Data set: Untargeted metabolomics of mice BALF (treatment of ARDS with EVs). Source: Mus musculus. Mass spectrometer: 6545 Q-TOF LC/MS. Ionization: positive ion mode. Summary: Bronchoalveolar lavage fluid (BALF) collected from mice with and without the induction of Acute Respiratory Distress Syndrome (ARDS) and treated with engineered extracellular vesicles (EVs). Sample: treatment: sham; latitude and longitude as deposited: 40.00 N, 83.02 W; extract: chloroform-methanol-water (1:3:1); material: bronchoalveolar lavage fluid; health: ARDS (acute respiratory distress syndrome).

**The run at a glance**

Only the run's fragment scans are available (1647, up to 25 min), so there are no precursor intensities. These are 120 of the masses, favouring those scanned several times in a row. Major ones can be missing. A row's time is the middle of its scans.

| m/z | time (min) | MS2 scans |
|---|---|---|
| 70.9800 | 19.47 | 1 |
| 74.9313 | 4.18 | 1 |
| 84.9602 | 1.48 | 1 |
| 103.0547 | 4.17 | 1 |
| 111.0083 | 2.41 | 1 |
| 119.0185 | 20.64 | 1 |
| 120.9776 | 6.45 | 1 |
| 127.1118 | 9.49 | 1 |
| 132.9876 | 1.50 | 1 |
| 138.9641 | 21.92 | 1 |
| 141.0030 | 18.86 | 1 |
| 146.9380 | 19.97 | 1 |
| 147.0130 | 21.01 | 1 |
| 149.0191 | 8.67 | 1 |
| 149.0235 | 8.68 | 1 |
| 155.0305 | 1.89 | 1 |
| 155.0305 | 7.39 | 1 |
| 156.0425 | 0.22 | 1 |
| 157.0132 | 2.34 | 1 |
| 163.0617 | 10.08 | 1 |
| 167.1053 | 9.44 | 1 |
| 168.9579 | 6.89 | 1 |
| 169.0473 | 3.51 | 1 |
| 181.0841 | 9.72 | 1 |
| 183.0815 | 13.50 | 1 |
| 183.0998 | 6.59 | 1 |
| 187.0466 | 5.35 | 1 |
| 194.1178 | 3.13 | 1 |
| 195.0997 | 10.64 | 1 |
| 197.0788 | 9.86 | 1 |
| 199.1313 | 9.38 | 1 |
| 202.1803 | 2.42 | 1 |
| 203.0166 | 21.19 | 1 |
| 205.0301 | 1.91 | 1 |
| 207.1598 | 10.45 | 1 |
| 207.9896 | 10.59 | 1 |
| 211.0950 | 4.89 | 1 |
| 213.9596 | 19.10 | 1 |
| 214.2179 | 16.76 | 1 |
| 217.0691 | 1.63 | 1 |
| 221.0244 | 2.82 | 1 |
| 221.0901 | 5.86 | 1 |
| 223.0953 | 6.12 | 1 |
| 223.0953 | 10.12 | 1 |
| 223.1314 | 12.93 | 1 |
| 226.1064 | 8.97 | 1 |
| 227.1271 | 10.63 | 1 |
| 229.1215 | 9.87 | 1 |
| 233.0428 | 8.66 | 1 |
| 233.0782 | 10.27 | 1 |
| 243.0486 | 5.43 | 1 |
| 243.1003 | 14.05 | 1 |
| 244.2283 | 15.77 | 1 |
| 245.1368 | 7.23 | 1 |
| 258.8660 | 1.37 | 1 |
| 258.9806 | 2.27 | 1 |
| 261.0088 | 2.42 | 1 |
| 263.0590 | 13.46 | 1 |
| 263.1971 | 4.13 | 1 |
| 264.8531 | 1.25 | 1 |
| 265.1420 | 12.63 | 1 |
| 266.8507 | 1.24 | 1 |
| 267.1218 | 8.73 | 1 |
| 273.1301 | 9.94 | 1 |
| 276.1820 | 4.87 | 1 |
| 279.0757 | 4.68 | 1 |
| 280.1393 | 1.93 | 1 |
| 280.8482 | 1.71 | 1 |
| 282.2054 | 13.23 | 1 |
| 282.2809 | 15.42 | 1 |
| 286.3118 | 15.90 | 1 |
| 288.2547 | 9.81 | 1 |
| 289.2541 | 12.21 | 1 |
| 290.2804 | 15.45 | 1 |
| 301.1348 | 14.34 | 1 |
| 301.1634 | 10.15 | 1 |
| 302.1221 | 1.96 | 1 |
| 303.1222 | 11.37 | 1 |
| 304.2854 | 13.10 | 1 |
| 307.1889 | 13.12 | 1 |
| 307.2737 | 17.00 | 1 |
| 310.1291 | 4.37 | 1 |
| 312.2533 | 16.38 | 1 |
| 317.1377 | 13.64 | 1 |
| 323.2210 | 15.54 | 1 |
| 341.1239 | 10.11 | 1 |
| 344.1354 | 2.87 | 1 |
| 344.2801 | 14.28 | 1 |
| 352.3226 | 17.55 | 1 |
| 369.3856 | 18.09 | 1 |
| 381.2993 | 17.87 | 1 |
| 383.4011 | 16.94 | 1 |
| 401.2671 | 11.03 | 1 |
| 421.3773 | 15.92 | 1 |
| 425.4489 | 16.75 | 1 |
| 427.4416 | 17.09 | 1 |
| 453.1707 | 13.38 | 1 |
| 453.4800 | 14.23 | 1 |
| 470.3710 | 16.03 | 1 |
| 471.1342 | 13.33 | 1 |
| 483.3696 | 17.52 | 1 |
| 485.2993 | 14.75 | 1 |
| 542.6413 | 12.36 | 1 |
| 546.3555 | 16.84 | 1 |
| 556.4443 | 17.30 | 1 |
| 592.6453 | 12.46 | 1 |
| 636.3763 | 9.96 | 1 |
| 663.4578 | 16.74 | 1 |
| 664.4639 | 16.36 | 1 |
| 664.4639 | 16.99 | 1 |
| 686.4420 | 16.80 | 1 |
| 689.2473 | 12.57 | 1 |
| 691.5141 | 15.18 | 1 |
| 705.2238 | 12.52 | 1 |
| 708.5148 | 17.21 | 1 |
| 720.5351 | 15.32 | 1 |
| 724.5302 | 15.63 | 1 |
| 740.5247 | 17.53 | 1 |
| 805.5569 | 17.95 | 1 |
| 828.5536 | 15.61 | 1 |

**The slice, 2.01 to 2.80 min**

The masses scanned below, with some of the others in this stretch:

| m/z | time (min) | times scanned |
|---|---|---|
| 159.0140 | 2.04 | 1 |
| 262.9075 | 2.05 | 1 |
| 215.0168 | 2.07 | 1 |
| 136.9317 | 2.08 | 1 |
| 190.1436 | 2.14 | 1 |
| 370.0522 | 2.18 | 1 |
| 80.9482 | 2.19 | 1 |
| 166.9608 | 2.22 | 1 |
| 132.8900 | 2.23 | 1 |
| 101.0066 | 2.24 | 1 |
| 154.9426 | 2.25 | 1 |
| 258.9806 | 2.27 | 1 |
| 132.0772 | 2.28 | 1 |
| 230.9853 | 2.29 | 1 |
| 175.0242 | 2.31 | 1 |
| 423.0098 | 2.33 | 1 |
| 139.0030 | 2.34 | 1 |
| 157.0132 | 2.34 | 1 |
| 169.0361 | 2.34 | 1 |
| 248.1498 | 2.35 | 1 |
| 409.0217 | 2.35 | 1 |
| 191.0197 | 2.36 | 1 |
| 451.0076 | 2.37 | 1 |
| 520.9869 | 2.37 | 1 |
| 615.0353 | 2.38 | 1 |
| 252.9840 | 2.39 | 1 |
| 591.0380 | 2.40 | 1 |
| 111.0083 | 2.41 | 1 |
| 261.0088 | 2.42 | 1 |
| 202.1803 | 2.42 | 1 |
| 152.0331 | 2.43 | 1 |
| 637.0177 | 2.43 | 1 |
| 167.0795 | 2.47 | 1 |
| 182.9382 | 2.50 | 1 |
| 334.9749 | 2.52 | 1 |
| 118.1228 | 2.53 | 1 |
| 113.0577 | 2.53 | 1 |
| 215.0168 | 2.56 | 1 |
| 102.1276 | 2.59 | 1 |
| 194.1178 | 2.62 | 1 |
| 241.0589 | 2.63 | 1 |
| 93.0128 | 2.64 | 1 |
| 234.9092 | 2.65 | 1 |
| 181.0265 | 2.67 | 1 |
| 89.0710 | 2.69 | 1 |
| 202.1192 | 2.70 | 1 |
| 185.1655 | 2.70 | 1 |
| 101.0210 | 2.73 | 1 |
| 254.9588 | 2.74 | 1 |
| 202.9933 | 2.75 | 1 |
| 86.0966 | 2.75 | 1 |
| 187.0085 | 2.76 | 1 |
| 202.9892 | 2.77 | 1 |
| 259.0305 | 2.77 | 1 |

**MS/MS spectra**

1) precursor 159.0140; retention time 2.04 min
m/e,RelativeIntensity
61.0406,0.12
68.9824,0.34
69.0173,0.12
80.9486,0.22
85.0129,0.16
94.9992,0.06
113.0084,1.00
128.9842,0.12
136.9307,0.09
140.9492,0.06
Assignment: Losses from the precursor: CH2O2 to 113.0084, C2H2O3 to 85.0129.

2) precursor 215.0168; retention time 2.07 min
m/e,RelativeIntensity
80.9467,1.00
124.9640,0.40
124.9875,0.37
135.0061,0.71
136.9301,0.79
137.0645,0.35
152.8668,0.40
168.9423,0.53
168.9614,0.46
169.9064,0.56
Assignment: Reads as inorganic or metal-containing ion. Confidence 0.65.

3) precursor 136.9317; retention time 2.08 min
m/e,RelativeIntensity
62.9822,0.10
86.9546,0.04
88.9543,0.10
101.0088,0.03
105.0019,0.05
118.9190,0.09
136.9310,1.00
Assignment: Reads as inorganic or metal-containing ion. Confidence 0.65.

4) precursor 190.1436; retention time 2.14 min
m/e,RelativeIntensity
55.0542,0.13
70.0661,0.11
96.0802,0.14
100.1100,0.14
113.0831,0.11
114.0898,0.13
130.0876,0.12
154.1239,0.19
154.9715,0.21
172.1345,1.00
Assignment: Tentative composition C9H20NO3+.

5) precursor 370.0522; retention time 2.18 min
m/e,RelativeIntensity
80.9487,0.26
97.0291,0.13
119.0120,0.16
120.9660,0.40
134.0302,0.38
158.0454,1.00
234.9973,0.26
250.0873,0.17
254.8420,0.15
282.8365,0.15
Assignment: Tentative composition C10H14N5NaO7P+. A better scan would help confirm this.

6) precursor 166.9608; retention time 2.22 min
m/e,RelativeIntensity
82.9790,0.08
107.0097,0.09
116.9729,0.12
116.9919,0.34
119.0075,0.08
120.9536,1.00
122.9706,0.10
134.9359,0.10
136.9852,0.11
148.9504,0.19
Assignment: Reads as inorganic or metal-containing ion. Confidence 0.65.

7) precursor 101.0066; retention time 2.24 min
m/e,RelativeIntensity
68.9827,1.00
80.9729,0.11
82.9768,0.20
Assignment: Reads as inorganic or metal-containing ion. Confidence 0.65.

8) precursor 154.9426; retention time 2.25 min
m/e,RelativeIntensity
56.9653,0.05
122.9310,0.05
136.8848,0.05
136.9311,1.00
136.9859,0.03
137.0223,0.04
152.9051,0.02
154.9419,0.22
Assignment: Reads as inorganic or metal-containing ion. Confidence 0.80.

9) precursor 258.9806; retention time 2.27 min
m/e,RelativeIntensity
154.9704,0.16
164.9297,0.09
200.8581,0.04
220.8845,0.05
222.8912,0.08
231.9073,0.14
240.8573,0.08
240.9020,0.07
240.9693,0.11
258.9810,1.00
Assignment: Reads as inorganic or metal-containing ion. Confidence 0.65.

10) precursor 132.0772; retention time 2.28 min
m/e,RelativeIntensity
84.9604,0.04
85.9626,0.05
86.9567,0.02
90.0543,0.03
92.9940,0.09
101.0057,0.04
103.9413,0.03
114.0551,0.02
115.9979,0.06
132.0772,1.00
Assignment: Unknown.

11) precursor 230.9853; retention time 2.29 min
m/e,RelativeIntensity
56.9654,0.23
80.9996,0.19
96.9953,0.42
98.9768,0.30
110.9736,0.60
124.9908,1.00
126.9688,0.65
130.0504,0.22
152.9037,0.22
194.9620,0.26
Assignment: Reads as inorganic or metal-containing ion. A better scan would help confirm this. Confidence 0.77.

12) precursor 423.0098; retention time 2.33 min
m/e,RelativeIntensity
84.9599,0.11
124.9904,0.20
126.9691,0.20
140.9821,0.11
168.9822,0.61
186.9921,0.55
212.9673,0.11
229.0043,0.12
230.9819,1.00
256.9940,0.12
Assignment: Reads as metal adduct ion. Confidence 0.51.

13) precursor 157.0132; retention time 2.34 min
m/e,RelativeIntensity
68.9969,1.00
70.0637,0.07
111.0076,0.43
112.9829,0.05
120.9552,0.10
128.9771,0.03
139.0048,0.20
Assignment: Ion C6H5O5+, likely [M+H]+ of C6H4O5; structure open. A better scan would help confirm this. Confidence 0.83.
Annotated peaks:
- m/z 68.9969 C3HO2+ (C3H4O3 lost)
- m/z 111.0076 C5H3O3+ (CH2O2 lost)
Candidates, with the chance of each:
- 10% 4-hydroxy-6-oxopyran-3-carboxylic acid, O=C(O)c1coc(=O)cc1O as [M+H]+
- 4% Citric acid, O=C(O)CC(O)(CC(=O)O)C(=O)O as [M+H-2H2O]+
- 3% O=C(O)c1cc(=O)cc(O)o1 as [M+H]+ (in silico)
- 83% none of these

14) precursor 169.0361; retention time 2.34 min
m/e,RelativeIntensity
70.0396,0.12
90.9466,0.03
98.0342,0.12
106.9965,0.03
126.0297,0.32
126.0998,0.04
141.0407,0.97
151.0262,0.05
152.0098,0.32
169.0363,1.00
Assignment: Putatively Uric acid (C5H4N4O3, [M+H]+): [nH]1c(=O)[nH]c2[nH]c(=O)[nH]c(=O)c12.
Annotated peaks:
- m/z 98.0342 C3H4N3O+ (C2HNO2 lost)
- m/z 126.0297 C4H4N3O2+ (HNCO lost)
- m/z 141.0407 C4H5N4O2+ (CO lost)
- m/z 151.0262 C5H3N4O2+ (H2O lost)
- m/z 169.0363 C5H5N4O3+ precursor

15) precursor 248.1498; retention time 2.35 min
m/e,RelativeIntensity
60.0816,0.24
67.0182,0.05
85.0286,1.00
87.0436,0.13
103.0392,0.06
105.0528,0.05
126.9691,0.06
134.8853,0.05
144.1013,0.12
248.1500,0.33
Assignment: Lipid: CAR 4:0;O (C11H21NO5, [M+H]+).
Annotated peaks:
- m/z 60.0816 C3H10N+
- m/z 67.0182 C4H3O+
- m/z 85.0286 C4H5O2+
- m/z 87.0436 C4H7O2+
- m/z 103.0392 C4H7O3+
- m/z 144.1013 C7H14NO2+
- m/z 248.1500 C11H22NO5+ precursor

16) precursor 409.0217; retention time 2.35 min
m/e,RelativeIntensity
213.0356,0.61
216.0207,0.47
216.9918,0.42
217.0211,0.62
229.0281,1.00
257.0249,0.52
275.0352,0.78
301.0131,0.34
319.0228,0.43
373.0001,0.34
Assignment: Probably not a sample metabolite as such: iron adduct ion, FeC16H17O9+. A better scan would help confirm this. Confidence 0.67.

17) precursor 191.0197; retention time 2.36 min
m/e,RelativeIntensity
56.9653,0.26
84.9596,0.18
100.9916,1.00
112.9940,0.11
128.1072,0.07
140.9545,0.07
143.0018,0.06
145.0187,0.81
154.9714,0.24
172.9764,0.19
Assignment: Ion C6H7O7+, likely [M+H]+ of C6H6O7; structure open. Some main peaks are unassigned, so the spectrum may be mixed.

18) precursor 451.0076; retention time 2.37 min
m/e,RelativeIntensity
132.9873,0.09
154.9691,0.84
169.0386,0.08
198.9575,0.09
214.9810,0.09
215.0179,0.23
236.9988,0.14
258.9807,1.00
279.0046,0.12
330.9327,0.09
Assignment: Reads as inorganic or metal-containing ion. Confidence 0.80.

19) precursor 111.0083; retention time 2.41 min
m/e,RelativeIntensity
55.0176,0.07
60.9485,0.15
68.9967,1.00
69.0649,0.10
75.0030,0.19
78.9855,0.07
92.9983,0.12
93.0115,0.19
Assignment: Ion formula C5H3O3+; adduct and structure open. Possibly formed in the source. Confidence 0.95.
Annotated peaks:
- m/z 55.0176 C3H3O+ (C2O2 lost)
- m/z 68.9967 C3HO2+ (C2H2O lost)

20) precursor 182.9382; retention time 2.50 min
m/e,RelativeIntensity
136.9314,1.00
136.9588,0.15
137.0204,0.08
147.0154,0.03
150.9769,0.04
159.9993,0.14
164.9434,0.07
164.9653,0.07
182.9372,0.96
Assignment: Reads as inorganic or metal-containing ion. Confidence 0.80.

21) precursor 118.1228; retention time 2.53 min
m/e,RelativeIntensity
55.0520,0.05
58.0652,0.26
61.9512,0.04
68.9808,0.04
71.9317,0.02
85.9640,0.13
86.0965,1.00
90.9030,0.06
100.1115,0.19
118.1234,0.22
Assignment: Ion formula C6H16NO+; adduct and structure open. Confidence 1.00.
Annotated peaks:
- m/z 58.0652 C3H8N+ (C3H8O lost)
- m/z 86.0965 C5H12N+ (CH4O lost)
- m/z 100.1115 C6H14N+ (H2O lost)
- m/z 118.1234 C6H16NO+ precursor
Candidates for C6H15NO [M+H]+, with the chance of each:
- 10% N,N-diethylethanamine oxide, CC[N+]([O-])(CC)CC
- 90% none of these

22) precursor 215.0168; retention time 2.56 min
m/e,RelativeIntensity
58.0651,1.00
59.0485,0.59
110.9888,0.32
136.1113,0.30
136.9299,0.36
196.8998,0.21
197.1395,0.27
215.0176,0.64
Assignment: Tentative composition C6H8NaO7+. This ion alone may not settle the call. Some main peaks are unassigned, so the spectrum may be mixed.

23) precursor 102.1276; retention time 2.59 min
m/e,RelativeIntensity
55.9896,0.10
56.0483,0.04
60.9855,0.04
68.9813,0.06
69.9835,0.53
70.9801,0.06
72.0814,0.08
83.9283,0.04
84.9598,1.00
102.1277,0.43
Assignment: Ion formula C6H16N+; adduct and structure open. Some main peaks are unassigned, so the spectrum may be mixed.

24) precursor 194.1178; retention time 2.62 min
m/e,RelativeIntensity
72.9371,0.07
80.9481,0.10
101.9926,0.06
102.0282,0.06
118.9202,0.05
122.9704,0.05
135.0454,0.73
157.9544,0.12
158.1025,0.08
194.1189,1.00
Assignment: Ion formula C11H16NO2+; adduct and structure open. A better scan would help confirm this.

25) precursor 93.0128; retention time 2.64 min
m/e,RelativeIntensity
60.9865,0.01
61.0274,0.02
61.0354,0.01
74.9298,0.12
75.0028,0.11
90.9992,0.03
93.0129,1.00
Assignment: Reads as inorganic or metal-containing ion. A better scan would help confirm this. Confidence 0.74.

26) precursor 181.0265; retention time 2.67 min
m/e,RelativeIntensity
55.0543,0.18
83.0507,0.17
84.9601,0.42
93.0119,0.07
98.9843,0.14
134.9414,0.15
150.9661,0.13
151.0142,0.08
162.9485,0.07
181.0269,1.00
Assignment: Tentative composition C5H10O5P+. The call may need more than this one scan.

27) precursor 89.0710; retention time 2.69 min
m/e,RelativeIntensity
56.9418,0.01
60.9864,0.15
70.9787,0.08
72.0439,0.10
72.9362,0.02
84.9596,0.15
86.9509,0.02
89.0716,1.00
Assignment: Ion C3H9N2O+, likely [M+H]+ of C3H8N2O; structure open.

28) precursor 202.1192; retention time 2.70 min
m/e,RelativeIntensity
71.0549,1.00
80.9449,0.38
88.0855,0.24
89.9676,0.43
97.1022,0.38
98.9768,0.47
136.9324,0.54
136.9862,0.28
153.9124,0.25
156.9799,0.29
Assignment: Ion formula C8H16N3O3+; adduct and structure open. A better scan would help confirm this. Some main peaks are unassigned, so the spectrum may be mixed.

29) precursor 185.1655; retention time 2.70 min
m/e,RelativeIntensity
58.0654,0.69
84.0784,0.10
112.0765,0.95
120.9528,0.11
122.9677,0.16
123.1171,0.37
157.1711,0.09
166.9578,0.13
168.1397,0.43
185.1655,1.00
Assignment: Ion formula C10H21N2O+; adduct and structure open. A better scan would help confirm this. Confidence 0.98.
Annotated peaks:
- m/z 58.0654 C3H8N+
- m/z 112.0765 C6H10NO+ (C4H11N lost)
- m/z 123.1171 C9H15+ (CH6N2O lost)
- m/z 157.1711 C9H21N2+ (CO lost)
- m/z 185.1655 C10H21N2O+ precursor

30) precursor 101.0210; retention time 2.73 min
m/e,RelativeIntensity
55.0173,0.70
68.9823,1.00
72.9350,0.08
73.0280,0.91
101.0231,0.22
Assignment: Ion C4H5O3+, likely [M+H]+ of C4H4O3; structure open. Confidence 0.83.
Annotated peaks:
- m/z 55.0173 C3H3O+ (CH2O2 lost)
- m/z 73.0280 C3H5O2+ (CO lost)
- m/z 101.0231 C4H5O3+ precursor

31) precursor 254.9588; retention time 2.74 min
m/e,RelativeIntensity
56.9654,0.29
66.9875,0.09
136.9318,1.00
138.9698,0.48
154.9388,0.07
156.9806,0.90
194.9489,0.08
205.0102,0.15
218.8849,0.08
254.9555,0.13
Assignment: Reads as inorganic or metal-containing ion. Confidence 0.80.

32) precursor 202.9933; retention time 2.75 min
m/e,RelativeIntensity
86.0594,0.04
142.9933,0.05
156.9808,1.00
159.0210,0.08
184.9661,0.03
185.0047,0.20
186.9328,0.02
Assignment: Reads as inorganic or metal-containing ion. A better scan would help confirm this. Confidence 0.77.

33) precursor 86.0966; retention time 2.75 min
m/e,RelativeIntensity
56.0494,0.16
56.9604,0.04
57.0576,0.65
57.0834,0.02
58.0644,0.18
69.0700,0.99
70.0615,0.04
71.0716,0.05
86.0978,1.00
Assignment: Ion C5H12N+, likely [M+H]+ of C5H11N; structure open. Confidence 0.92.
Annotated peaks:
- m/z 56.0494 C3H6N+ (C2H6 lost)
- m/z 58.0644 C3H8N+ (C2H4 lost)
- m/z 69.0700 C5H9+ (NH3 lost)
Candidates for C5H11N [M+H]+, with the chance of each:
- 12% pentan-2-imine, CCCC(C)=N
- 7% 2-methylbutan-1-imine, CCC(C)C=N
- 81% none of these

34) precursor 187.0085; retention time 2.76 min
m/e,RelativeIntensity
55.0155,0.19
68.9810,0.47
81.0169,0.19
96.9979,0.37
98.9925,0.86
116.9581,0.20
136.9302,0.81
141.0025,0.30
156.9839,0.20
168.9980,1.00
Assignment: Losses from the precursor: H2O to 168.9980, CH2O2 to 141.0025.

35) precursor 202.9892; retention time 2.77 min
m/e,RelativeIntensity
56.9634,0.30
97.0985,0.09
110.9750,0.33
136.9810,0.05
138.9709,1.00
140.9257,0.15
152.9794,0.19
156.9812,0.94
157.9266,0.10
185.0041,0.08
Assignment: Reads as inorganic or metal-containing ion. Confidence 0.80.

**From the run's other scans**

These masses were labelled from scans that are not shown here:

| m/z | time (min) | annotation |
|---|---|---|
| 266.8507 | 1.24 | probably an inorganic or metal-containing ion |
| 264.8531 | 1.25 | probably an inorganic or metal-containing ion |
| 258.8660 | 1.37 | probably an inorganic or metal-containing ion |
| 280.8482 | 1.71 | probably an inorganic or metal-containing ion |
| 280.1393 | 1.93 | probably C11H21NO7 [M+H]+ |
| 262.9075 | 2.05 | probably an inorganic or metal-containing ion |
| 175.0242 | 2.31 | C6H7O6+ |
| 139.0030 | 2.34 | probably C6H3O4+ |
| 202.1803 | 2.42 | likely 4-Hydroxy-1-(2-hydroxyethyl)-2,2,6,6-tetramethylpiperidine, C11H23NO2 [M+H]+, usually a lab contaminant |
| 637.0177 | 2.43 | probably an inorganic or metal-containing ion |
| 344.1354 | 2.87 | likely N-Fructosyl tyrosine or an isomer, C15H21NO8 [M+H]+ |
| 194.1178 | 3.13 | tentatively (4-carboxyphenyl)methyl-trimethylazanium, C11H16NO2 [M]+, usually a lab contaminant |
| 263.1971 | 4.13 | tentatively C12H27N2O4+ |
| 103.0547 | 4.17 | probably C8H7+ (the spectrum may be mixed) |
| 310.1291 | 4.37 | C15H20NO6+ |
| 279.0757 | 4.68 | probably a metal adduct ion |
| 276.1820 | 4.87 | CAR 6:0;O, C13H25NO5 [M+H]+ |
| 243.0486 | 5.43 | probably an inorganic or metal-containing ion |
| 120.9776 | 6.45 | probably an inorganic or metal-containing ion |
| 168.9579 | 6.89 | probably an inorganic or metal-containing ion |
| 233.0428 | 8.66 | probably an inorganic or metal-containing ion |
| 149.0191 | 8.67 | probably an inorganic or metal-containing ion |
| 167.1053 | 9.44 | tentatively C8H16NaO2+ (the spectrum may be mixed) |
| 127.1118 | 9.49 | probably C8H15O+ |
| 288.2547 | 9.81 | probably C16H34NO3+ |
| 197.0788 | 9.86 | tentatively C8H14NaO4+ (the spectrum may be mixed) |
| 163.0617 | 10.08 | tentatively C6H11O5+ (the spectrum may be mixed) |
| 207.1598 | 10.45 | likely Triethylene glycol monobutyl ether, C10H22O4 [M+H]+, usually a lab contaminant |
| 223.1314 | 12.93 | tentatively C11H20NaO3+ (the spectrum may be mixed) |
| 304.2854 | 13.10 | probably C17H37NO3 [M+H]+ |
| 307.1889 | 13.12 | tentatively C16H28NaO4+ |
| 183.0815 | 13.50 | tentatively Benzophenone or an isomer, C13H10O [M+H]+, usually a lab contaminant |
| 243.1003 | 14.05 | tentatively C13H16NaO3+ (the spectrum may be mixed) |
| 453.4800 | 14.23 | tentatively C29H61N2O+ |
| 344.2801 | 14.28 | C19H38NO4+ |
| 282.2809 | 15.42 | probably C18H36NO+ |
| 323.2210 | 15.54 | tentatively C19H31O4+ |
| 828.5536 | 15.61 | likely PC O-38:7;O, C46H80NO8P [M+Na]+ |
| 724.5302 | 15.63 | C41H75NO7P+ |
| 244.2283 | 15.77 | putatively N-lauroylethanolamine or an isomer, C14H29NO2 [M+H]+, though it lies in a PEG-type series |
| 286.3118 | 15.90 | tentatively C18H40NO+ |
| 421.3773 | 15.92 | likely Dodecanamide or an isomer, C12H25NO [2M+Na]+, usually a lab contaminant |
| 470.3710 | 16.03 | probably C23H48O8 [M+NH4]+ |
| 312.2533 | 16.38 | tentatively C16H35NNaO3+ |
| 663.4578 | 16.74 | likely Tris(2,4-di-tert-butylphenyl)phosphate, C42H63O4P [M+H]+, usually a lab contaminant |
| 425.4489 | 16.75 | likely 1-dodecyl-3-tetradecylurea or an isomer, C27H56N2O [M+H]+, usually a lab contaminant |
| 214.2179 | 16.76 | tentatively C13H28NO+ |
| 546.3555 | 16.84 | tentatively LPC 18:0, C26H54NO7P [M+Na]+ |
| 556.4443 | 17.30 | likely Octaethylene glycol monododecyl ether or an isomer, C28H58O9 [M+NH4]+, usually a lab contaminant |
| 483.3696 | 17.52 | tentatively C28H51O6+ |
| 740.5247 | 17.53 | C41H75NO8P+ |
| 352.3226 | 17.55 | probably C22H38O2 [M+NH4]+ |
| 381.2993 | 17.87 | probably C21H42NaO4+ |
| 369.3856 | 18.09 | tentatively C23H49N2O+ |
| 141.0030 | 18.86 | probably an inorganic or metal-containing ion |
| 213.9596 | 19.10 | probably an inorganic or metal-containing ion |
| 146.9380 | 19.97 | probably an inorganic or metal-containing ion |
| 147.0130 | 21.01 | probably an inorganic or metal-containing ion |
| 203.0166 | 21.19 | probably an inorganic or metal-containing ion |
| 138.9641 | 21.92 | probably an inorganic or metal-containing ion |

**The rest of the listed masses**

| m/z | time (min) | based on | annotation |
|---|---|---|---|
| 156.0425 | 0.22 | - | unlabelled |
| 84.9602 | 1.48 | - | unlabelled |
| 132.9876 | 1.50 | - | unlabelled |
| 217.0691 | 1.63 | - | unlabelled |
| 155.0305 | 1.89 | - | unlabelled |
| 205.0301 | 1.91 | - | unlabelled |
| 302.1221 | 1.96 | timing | probably [M+Na]+ of the molecule that gives 280.1393 (C11H21NO7) |
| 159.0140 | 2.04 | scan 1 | unlabelled |
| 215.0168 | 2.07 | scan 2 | probably an inorganic or metal-containing ion |
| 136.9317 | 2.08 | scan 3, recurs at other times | probably an inorganic or metal-containing ion (perhaps background, or a peak's tail) |
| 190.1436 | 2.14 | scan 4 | tentatively C9H20NO3+ |
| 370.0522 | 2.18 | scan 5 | tentatively C10H14N5NaO7P+ |
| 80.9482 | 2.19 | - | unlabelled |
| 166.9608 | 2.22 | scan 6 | probably an inorganic or metal-containing ion |
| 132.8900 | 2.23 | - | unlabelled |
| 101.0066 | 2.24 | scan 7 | probably an inorganic or metal-containing ion |
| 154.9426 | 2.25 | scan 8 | probably an inorganic or metal-containing ion |
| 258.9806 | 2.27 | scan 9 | probably an inorganic or metal-containing ion |
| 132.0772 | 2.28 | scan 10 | unlabelled |
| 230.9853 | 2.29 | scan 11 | probably an inorganic or metal-containing ion |
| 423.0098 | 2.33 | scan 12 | probably a metal adduct ion |
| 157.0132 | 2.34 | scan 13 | probably C6H4O5 [M+H]+ |
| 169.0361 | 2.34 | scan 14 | putatively Uric acid, C5H4N4O3 [M+H]+ |
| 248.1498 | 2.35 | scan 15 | CAR 4:0;O, C11H21NO5 [M+H]+ |
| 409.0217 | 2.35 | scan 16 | probably an iron adduct ion |
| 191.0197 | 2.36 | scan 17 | probably C6H6O7 [M+H]+ (the spectrum may be mixed) |
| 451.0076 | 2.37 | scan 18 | probably an inorganic or metal-containing ion |
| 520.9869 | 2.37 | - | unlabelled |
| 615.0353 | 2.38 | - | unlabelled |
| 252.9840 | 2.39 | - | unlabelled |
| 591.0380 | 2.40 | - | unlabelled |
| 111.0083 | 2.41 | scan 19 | probably C5H3O3+ |
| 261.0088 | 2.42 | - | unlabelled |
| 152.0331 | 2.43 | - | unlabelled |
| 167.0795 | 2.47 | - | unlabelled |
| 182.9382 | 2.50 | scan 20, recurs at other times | probably an inorganic or metal-containing ion (perhaps background, or a peak's tail) |
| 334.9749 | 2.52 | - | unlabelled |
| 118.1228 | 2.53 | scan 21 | C6H16NO+ |
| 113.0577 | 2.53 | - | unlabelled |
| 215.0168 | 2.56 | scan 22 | tentatively C6H8NaO7+ (the spectrum may be mixed) |
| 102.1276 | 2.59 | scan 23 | probably C6H16N+ (the spectrum may be mixed) |
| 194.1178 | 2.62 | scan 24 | probably C11H16NO2+ |
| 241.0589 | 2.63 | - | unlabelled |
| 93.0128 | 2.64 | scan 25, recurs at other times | probably an inorganic or metal-containing ion (perhaps background, or a peak's tail) |
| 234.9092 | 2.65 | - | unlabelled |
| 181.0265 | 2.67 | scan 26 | tentatively C5H10O5P+ |
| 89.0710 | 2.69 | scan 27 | probably C3H8N2O [M+H]+ |
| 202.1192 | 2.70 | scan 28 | probably C8H16N3O3+ (the spectrum may be mixed) |
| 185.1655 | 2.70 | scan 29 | probably C10H21N2O+ |
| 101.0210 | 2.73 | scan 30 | probably C4H4O3 [M+H]+ |
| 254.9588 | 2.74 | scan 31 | probably an inorganic or metal-containing ion |
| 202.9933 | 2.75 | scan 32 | probably an inorganic or metal-containing ion |
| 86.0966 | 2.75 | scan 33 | probably C5H11N [M+H]+ |
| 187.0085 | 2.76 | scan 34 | unlabelled |
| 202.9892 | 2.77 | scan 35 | probably an inorganic or metal-containing ion |
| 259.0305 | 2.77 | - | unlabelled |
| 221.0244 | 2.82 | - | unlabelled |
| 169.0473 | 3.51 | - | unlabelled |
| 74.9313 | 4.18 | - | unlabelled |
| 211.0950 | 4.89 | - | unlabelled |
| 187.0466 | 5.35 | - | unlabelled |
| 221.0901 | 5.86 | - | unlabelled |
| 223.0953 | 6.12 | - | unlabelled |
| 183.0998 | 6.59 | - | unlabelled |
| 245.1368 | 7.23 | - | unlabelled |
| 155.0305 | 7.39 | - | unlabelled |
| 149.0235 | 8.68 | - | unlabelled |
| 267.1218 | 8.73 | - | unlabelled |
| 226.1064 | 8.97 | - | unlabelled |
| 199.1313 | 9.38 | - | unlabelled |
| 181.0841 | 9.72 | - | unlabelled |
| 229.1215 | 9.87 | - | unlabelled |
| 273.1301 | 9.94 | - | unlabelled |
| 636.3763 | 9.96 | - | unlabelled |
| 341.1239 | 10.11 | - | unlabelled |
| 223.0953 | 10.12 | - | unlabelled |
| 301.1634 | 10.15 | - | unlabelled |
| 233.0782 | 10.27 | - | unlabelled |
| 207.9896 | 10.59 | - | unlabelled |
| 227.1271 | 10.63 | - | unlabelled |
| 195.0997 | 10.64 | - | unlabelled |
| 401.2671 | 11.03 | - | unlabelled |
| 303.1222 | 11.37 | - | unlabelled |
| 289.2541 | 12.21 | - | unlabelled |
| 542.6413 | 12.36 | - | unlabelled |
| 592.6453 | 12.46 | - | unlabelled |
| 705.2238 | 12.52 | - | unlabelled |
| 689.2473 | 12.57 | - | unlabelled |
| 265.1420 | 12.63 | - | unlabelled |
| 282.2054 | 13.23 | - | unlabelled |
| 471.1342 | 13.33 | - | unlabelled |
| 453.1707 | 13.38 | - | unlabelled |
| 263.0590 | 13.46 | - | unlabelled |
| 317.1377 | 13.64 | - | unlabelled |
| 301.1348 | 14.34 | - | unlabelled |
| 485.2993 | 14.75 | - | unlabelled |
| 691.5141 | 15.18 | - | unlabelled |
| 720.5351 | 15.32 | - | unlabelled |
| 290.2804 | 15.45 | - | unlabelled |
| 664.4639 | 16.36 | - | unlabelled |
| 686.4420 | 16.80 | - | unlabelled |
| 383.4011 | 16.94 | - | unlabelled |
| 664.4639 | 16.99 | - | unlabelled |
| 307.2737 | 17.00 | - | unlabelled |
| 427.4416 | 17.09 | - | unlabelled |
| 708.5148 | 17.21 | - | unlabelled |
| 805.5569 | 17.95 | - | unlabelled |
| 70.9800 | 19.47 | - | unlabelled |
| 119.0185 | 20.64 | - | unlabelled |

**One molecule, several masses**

- At 1.93 min, 2 masses probably come from one molecule, C11H21NO7: 280.1393 [M+H]+ and 302.1221 [M+Na]+.